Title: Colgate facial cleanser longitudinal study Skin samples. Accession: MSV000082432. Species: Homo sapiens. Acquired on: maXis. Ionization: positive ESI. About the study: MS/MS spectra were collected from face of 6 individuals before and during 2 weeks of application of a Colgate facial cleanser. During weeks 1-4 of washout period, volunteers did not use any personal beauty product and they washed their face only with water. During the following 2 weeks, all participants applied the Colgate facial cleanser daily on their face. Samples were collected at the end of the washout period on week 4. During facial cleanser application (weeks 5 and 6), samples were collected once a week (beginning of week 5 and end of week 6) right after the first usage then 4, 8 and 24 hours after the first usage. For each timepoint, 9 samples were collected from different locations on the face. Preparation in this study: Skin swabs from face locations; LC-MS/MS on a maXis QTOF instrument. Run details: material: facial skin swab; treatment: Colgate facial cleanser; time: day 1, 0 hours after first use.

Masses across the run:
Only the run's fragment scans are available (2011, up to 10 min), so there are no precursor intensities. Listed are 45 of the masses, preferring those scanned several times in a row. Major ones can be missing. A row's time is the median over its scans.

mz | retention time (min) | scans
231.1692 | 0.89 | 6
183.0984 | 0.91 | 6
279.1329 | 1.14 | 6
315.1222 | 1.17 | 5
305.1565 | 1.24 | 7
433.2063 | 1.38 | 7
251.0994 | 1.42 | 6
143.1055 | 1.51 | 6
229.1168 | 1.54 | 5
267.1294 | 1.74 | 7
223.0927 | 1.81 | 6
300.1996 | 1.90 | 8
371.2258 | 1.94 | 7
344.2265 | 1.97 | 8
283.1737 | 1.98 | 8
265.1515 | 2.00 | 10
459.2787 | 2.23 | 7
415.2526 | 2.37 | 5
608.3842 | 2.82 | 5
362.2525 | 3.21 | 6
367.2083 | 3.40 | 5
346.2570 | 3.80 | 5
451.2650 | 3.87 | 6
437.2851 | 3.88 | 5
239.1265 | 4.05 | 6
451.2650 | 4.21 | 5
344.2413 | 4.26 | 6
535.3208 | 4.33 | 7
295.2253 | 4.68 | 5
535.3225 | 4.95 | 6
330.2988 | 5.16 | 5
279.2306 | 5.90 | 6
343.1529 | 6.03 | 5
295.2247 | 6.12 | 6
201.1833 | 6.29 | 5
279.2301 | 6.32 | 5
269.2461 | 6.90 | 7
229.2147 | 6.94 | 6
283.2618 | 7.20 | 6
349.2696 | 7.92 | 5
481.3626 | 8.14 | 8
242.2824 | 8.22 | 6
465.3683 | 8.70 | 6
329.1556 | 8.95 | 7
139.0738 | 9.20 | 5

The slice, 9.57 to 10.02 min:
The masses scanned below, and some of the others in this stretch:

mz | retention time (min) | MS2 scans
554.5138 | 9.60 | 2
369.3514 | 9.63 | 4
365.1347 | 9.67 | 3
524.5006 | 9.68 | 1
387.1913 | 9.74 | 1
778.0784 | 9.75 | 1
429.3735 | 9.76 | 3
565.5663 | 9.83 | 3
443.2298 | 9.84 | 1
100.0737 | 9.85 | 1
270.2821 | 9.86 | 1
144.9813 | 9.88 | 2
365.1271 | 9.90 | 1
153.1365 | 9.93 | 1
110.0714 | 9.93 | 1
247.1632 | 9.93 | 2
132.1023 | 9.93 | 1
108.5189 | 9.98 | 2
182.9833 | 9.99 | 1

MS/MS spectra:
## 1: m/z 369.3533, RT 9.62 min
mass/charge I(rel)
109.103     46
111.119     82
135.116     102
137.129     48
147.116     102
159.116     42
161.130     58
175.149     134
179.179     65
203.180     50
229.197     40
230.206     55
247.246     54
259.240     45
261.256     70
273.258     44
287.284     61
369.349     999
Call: Ion formula probably C27H45+.

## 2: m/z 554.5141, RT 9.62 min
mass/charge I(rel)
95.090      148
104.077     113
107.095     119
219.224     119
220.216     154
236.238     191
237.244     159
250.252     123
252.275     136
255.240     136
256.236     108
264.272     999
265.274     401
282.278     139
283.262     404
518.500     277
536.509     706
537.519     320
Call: Composition C34H68NO4+; not identified further.

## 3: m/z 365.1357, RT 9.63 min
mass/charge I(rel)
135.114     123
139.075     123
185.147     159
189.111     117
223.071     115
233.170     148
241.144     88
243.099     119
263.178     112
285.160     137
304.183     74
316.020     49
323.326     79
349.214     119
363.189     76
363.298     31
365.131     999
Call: Composition C20H22NaO5+; not identified further. This ion alone may not settle the call.

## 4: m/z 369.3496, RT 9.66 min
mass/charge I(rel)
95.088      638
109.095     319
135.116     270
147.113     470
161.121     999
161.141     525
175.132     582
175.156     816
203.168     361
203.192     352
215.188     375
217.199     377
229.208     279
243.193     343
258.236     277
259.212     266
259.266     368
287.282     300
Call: Composition C27H45+; not identified further. This scan alone may not settle the call.

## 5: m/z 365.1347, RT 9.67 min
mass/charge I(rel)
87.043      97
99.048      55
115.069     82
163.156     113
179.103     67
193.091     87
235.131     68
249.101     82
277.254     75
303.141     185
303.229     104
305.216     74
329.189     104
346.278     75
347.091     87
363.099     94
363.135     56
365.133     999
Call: Ion formula probably C20H22NaO5+. This ion alone may not settle the call.

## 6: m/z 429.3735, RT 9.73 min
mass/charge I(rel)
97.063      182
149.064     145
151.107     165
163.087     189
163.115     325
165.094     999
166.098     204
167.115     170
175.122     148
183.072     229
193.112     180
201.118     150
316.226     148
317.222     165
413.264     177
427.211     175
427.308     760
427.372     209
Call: Composition C29H49O2+; not identified further. This scan alone may not settle the call. Some main peaks are unassigned, so the spectrum may be mixed.

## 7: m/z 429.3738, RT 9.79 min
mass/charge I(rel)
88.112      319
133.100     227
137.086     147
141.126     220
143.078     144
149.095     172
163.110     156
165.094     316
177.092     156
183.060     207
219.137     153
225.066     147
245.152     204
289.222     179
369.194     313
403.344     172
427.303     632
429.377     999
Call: Small ions: 133.100 C10H13+, 88.112 C5H14N+.

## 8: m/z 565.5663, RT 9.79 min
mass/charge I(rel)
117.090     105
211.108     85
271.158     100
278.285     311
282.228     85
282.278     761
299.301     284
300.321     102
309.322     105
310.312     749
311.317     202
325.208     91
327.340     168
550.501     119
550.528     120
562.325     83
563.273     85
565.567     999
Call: Ion formula probably C36H73N2O2+.

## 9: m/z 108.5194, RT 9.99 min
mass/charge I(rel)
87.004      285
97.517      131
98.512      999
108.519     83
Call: Reads as inorganic or metal-containing ion. This scan alone may not settle the call. Estimated probability 0.70.

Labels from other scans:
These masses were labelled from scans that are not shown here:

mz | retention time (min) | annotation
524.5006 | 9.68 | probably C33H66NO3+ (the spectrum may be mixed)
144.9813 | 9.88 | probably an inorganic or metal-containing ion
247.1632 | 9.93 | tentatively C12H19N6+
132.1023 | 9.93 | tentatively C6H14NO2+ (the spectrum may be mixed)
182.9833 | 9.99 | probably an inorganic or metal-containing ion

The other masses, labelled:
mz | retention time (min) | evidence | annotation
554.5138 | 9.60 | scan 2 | probably C34H68NO4+
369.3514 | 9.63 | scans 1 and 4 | tentatively C27H45+
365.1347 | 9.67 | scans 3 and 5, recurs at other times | probably C20H22NaO5+ (perhaps background, or a peak's tail)
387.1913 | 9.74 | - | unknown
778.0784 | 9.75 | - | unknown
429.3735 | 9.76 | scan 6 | probably C29H49O2+ (the spectrum may be mixed)
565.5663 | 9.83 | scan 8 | tentatively C36H73N2O2+
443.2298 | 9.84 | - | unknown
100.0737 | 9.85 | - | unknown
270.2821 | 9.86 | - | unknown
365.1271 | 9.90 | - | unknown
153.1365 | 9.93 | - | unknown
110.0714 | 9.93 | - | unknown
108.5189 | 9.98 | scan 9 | probably an inorganic or metal-containing ion